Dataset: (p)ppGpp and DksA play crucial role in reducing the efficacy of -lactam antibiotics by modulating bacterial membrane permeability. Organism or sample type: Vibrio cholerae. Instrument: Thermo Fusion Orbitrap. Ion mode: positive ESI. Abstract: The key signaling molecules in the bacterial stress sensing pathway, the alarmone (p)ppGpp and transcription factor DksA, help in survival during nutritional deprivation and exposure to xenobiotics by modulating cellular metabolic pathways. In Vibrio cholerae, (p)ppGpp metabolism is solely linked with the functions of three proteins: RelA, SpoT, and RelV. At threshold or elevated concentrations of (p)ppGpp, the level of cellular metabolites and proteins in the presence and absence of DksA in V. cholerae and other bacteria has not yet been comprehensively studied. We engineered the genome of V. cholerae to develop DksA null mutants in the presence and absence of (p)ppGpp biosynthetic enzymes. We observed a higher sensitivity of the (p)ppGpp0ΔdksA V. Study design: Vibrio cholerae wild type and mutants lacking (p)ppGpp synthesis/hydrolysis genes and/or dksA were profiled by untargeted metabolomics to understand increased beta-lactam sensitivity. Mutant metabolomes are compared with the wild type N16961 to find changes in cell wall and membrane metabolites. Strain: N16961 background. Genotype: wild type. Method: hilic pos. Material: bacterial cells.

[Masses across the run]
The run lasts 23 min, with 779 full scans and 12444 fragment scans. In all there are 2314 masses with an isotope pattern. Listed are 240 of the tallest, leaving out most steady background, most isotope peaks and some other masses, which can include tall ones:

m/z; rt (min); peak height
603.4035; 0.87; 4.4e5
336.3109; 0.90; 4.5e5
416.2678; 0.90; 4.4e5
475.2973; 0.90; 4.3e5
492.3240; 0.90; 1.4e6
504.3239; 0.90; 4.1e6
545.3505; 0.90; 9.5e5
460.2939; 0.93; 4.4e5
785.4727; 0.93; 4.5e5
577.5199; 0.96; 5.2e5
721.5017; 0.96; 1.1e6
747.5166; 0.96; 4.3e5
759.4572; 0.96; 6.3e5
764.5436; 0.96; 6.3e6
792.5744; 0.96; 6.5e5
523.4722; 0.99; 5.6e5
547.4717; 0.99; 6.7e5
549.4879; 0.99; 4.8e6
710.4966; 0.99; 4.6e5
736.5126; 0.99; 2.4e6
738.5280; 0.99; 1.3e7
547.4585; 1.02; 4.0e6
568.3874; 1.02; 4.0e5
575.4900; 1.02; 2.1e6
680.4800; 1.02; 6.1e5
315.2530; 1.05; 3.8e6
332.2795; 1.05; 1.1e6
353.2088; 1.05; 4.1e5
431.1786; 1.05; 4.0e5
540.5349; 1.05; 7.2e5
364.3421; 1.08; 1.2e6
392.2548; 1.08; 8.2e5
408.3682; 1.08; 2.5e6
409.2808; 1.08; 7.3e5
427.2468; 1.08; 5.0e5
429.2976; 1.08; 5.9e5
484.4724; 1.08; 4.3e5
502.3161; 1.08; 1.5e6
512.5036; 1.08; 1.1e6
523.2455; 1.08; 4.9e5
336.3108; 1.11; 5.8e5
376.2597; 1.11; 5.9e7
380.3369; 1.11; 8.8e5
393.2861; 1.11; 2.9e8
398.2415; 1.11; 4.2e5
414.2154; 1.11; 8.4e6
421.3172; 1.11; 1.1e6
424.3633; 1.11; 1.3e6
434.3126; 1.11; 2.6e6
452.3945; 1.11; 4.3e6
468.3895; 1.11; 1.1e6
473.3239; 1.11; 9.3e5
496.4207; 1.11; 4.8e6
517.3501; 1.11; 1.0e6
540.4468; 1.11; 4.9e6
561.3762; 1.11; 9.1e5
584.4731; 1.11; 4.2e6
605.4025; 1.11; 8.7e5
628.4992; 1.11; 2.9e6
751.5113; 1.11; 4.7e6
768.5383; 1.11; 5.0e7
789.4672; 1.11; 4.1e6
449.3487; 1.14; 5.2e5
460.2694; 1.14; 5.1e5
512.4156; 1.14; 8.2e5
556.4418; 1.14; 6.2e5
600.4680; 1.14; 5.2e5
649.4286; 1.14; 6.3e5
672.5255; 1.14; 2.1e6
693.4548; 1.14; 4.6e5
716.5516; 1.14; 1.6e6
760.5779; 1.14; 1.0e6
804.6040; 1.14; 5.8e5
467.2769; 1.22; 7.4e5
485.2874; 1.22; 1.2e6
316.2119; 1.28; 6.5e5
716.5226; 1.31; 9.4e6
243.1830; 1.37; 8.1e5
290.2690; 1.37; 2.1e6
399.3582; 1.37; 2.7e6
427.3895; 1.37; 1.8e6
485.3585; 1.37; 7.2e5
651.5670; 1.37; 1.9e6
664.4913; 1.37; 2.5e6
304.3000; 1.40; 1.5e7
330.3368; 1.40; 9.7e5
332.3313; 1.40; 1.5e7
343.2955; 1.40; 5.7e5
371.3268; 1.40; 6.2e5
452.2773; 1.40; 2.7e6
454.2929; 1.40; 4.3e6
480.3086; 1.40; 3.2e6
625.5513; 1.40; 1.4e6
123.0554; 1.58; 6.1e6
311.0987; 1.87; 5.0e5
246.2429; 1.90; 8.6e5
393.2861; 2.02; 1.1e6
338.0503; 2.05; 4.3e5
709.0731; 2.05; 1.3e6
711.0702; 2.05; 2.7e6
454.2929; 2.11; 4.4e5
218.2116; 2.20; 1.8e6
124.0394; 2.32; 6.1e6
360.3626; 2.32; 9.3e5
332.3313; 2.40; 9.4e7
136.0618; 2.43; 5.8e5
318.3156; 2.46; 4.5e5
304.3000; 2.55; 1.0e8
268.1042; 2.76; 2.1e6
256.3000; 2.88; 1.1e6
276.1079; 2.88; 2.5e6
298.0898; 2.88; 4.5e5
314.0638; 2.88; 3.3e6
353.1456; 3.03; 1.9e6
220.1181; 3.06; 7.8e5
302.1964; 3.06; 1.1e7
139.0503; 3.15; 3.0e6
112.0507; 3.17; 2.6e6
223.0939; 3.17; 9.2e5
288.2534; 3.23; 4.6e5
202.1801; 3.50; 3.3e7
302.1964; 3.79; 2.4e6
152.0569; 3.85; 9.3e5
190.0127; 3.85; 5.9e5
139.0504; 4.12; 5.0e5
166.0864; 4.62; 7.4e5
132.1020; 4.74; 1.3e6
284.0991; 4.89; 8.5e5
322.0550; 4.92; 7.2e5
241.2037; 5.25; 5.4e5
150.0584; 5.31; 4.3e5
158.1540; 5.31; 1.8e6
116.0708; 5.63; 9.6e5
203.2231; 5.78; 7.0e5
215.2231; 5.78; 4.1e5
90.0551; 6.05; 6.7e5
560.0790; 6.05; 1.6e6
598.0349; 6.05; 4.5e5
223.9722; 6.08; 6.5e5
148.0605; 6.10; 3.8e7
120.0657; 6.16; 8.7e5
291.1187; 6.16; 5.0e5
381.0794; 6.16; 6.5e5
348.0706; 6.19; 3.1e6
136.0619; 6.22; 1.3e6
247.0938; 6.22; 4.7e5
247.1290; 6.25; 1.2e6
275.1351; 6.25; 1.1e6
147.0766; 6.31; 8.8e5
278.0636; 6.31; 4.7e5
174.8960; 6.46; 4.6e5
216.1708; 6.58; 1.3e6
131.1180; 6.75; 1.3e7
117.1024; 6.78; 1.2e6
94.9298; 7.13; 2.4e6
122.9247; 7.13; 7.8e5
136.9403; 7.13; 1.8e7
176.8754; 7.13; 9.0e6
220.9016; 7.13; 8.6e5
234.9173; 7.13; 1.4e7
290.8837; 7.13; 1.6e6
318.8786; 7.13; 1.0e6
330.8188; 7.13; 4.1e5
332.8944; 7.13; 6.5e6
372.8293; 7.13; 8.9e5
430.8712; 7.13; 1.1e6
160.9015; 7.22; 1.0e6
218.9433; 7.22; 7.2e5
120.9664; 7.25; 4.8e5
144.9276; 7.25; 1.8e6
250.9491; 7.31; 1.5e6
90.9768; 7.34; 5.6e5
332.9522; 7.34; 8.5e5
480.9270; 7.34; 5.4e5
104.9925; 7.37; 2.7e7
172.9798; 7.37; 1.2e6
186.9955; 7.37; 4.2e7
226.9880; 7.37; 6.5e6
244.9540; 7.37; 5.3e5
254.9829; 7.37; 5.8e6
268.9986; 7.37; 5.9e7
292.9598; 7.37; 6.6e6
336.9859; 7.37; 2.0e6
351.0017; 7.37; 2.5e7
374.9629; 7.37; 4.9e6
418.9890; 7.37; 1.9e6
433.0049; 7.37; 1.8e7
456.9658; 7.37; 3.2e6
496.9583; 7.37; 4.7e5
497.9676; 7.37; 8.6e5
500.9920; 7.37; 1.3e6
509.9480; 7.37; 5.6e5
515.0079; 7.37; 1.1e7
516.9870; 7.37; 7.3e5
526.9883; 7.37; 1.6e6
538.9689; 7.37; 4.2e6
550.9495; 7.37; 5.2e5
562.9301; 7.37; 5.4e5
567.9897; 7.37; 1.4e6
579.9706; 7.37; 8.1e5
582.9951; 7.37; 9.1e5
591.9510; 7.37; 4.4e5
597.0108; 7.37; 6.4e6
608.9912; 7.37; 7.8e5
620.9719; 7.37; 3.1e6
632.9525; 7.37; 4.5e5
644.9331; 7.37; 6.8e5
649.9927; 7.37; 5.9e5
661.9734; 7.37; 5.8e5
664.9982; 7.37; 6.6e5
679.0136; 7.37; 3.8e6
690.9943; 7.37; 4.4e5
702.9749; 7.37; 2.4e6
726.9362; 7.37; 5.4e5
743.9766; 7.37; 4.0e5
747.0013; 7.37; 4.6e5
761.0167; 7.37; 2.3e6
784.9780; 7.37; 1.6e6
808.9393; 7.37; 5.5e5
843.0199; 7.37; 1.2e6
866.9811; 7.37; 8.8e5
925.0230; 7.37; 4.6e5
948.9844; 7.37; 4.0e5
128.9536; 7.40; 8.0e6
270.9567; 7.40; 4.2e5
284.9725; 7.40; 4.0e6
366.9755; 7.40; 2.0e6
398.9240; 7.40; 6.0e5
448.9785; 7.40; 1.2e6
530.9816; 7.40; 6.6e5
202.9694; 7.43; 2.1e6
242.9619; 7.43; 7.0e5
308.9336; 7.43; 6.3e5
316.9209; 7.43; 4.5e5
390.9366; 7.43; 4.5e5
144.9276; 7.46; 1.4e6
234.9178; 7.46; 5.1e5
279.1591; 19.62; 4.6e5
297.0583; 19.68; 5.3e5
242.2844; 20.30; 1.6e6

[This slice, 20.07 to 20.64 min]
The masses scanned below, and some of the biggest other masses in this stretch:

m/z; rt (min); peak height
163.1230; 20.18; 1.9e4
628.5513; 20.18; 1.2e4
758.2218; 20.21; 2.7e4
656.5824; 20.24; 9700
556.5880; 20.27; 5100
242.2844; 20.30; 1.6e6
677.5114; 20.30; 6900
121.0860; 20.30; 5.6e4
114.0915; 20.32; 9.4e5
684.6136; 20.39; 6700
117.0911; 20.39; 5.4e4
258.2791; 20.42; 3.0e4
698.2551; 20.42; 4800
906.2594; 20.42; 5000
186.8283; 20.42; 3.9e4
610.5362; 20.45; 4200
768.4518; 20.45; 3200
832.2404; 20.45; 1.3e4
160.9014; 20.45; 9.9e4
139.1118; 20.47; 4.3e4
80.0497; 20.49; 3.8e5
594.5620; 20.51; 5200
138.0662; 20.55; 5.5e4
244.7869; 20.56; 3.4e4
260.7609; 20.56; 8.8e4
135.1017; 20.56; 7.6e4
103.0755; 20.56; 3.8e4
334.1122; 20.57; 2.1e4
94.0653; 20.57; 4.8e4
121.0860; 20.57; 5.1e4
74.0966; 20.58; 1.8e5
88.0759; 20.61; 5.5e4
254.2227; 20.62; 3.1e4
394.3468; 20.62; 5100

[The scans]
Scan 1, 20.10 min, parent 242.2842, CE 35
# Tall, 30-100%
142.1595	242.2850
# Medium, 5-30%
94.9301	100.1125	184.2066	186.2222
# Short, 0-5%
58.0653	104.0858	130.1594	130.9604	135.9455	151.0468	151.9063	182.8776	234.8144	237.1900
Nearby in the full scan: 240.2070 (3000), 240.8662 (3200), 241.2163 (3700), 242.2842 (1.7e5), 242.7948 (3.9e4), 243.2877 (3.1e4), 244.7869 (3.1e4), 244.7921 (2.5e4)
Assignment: [M]+ of C16H36N: Tetrabutylammonium, CCCC[N+](CCCC)(CCCC)CCCC.
Possible structures for C16H36N [M]+ (probability): Tetrabutylammonium, CCCC[N+](CCCC)(CCCC)CCCC, p=92%; none of these, p=8%
Peaks: 58.0653 C3H8N+; 100.1125 C6H14N+; 130.1594 C8H20N+; 142.1595 C9H20N+; 184.2066 C12H26N+ loss of C4H10; 186.2222 C12H28N+ loss of C4H8; 242.2850 precursor

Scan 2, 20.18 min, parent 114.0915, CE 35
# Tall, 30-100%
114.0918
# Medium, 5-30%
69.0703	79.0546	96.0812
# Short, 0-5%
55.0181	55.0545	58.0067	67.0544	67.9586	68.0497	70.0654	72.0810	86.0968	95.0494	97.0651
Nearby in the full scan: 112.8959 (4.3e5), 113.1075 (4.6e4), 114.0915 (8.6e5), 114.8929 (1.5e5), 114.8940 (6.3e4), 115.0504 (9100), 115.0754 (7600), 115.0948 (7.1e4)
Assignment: Composition C6H12NO+; not identified further.
Peaks: 55.0181 C3H3O+ loss of C3H9N; 55.0545 C4H7+ loss of C2H5NO; 67.0544 C5H7+ loss of CH5NO; 68.0497 C4H6N+ loss of C2H6O; 69.0703 C5H9+ loss of CH3NO; 70.0654 C4H8N+ loss of C2H4O; 72.0810 C4H10N+ loss of C2H2O; 79.0546 C6H7+ loss of H2O + NH3; 86.0968 C5H12N+ loss of CO; 96.0812 C6H10N+ loss of H2O; 97.0651 C6H9O+ loss of NH3; 114.0918 precursor

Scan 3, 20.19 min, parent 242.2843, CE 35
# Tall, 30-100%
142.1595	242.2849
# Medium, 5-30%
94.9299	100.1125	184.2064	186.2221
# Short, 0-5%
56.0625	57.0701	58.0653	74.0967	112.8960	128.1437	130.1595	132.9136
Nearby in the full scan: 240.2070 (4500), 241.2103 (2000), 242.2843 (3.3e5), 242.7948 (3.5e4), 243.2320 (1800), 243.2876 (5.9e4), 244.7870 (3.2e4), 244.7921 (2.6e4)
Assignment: Putatively Tetrabutylammonium (C16H36N, [M]+): CCCC[N+](CCCC)(CCCC)CCCC.
Peaks: 74.0967 C4H12N+; 100.1125 C6H14N+; 128.1437 C8H18N+; 130.1595 C8H20N+; 142.1595 C9H20N+; 184.2064 C12H26N+ loss of C4H10; 186.2221 C12H28N+ loss of C4H8; 242.2849 precursor

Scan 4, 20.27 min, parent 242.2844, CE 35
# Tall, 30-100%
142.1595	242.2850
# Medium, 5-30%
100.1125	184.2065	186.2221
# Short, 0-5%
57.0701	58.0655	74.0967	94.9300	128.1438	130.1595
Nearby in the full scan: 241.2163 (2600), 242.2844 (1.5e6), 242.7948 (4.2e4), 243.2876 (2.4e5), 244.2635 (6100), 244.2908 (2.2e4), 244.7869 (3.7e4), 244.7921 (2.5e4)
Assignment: Level 2: Tetrabutylammonium | C16H36N | [M]+ | CCCC[N+](CCCC)(CCCC)CCCC.
Peaks: 74.0967 C4H12N+; 100.1125 C6H14N+; 128.1438 C8H18N+; 130.1595 C8H20N+; 142.1595 C9H20N+; 184.2065 C12H26N+ loss of C4H10; 186.2221 C12H28N+ loss of C4H8; 242.2850 precursor

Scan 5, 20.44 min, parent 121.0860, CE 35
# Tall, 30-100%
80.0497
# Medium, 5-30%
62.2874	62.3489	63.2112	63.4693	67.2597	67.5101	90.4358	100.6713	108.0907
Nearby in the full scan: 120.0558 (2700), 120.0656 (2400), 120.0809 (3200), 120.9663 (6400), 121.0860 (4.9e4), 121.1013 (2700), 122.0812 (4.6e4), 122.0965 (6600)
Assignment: Ion formula probably C5H13O3+. This scan alone may not settle the call. Some main peaks are unassigned, so the spectrum may be mixed.

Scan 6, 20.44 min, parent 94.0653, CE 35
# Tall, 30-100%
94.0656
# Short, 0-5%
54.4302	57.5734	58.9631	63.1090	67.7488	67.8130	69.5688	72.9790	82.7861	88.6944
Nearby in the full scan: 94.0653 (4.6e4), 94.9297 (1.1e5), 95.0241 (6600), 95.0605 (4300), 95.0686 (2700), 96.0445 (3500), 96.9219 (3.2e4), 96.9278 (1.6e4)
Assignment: Composition C6H8N+; not identified further. This scan alone may not settle the call.

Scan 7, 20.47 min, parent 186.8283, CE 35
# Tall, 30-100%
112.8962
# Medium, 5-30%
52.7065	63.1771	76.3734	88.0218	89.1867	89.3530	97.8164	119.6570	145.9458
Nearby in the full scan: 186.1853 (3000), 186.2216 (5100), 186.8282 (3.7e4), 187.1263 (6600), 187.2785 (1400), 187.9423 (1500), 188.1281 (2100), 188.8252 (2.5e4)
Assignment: Likely inorganic or metal-containing ion. This scan alone may not settle the call.

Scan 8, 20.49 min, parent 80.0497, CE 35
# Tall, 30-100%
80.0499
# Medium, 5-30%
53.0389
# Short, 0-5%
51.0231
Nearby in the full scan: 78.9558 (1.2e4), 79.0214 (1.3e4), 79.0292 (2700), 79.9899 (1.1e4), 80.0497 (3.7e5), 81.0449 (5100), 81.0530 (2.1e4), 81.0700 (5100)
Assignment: Composition C5H6N+; not identified further.
Peaks: 51.0231 C4H3+ loss of CH3N; 53.0389 C4H5+ loss of HCN; 80.0499 precursor

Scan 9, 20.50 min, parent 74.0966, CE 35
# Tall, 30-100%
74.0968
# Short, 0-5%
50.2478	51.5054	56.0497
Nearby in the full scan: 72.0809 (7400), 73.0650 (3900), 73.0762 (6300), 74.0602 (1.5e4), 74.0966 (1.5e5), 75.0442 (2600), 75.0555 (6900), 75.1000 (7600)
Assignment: Ion formula probably C4H12N+. This scan alone may not settle the call.

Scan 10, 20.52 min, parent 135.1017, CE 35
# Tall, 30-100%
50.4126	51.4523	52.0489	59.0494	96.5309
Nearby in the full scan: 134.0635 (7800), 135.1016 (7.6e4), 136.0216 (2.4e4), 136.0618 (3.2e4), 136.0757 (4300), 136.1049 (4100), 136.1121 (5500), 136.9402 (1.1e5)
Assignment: Composition C6H15O3+; not identified further. This scan alone may not settle the call. Some main peaks are unassigned, so the spectrum may be mixed.

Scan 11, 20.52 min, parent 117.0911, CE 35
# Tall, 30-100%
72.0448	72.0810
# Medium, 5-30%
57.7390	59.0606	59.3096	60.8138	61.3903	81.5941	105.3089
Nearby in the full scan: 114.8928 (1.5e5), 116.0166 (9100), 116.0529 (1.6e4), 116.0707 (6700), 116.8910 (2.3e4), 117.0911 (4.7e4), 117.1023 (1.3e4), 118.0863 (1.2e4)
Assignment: Ion C6H13O2+, likely [M+H]+ of C6H12O2; structure open. Some main peaks are unassigned, so the spectrum may be mixed.

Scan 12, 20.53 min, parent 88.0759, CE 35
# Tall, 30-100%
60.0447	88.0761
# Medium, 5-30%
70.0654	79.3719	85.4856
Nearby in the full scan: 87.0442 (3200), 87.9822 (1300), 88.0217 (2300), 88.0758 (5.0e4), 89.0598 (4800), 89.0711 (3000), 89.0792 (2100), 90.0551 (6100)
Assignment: Ion C4H10NO+, likely [M+H]+ of C4H9NO; structure open.
Possible structures for C4H9NO [M+H]+ (probability): N-ethylacetamide, CCNC(C)=O, p=14%; none of these, p=86%
Peaks: 60.0447 C2H6NO+ loss of C2H4; 70.0654 C4H8N+ loss of H2O; 88.0761 precursor

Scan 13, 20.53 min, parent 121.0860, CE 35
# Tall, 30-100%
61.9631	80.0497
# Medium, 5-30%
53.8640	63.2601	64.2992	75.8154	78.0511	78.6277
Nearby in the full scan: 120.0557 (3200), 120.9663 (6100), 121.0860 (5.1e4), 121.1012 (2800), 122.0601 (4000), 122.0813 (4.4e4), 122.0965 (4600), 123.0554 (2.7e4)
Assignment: Ion formula probably C5H13O3+. Some main peaks are unassigned, so the spectrum may be mixed.

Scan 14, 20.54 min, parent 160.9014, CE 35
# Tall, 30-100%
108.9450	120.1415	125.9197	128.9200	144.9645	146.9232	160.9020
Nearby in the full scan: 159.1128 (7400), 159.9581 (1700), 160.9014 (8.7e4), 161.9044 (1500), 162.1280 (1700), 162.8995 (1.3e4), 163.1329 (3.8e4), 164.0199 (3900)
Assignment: Likely inorganic or metal-containing ion.

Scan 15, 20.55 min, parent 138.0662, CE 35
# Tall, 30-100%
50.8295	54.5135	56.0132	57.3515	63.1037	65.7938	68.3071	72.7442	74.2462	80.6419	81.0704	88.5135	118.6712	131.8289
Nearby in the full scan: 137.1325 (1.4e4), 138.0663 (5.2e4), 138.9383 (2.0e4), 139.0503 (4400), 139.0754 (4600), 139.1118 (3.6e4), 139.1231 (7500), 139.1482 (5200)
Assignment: Ion formula probably C6H8N3O+. Some main peaks are unassigned, so the spectrum may be mixed.

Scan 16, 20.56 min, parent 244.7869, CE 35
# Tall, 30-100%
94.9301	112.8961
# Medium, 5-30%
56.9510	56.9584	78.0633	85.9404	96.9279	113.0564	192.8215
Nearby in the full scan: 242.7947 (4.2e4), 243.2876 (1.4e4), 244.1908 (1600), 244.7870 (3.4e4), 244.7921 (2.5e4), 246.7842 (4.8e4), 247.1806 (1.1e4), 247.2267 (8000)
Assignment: Likely inorganic or metal-containing ion. This scan alone may not settle the call.

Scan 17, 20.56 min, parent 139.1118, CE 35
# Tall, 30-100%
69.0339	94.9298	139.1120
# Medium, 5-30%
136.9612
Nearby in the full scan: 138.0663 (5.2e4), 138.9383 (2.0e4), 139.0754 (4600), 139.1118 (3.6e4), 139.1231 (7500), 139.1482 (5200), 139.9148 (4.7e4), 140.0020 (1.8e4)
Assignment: Composition C9H15O+; not identified further.
Possible structures for C9H14O [M+H]+ (probability): Isophorone, CC1=CC(=O)CC(C)(C)C1, p=34%; none of these, p=66%
Peaks: 69.0339 C4H5O+ loss of C5H10; 139.1120 precursor

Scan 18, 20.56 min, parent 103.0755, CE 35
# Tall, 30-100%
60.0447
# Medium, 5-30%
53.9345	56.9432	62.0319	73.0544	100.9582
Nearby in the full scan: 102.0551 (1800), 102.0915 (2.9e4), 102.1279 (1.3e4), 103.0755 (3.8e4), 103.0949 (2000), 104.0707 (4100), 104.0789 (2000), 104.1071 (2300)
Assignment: Ion formula probably C5H11O2+. May be an in-source fragment. Some main peaks are unassigned, so the spectrum may be mixed.

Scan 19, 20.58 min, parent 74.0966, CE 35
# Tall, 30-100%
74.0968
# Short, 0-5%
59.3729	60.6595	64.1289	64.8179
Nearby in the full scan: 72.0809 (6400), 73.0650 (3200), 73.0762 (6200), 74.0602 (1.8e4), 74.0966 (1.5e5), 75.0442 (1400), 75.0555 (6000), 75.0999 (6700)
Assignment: Ion formula probably C4H12N+. This scan alone may not settle the call.

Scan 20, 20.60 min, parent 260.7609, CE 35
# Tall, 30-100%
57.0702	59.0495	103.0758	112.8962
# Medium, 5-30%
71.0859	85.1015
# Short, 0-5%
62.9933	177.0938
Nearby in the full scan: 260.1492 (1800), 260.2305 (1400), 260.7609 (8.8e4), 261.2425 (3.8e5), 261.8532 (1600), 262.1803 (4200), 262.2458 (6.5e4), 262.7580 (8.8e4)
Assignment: Low-mass fragments fit 59.0495 C3H7O+, 57.0702 C4H9+. No confident formula. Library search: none. The spectrum may be mixed.

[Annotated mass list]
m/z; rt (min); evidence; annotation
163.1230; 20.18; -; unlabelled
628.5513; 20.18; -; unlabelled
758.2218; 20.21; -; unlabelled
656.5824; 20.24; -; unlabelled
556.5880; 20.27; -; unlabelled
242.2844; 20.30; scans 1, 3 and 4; Tetrabutylammonium, C16H36N [M]+, usually a lab contaminant
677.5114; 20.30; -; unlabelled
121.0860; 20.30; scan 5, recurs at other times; tentatively C5H13O3+ (the spectrum may be mixed) (perhaps background, or a peak's tail)
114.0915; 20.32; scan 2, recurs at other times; C6H12NO+ (perhaps background, or a peak's tail)
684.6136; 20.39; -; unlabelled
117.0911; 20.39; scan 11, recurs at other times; probably C6H12O2 [M+H]+ (the spectrum may be mixed) (perhaps background, or a peak's tail)
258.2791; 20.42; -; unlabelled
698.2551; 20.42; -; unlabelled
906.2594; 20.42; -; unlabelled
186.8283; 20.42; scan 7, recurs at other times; probably an inorganic or metal-containing ion (perhaps background, or a peak's tail)
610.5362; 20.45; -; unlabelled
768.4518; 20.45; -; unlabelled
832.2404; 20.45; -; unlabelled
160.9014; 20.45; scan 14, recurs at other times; probably an inorganic or metal-containing ion (perhaps background, or a peak's tail)
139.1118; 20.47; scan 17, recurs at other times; C9H15O+ (perhaps background, or a peak's tail)
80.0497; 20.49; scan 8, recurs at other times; C5H6N+ (perhaps background, or a peak's tail)
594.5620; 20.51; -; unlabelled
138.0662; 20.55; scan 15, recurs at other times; tentatively C6H8N3O+ (the spectrum may be mixed) (perhaps background, or a peak's tail)
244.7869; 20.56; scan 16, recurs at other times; probably an inorganic or metal-containing ion (perhaps background, or a peak's tail)
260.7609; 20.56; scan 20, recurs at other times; unlabelled (perhaps background, or a peak's tail)
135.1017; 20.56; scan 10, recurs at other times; probably C6H15O3+ (the spectrum may be mixed) (perhaps background, or a peak's tail)
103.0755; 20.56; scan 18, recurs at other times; tentatively C5H11O2+ (the spectrum may be mixed) (perhaps background, or a peak's tail)
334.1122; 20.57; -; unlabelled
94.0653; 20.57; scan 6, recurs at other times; probably C6H8N+ (perhaps background, or a peak's tail)
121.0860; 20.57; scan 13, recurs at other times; tentatively C5H13O3+ (the spectrum may be mixed) (perhaps background, or a peak's tail)
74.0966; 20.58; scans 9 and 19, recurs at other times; tentatively C4H12N+ (perhaps background, or a peak's tail)
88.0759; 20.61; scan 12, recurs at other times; probably C4H9NO [M+H]+ (perhaps background, or a peak's tail)
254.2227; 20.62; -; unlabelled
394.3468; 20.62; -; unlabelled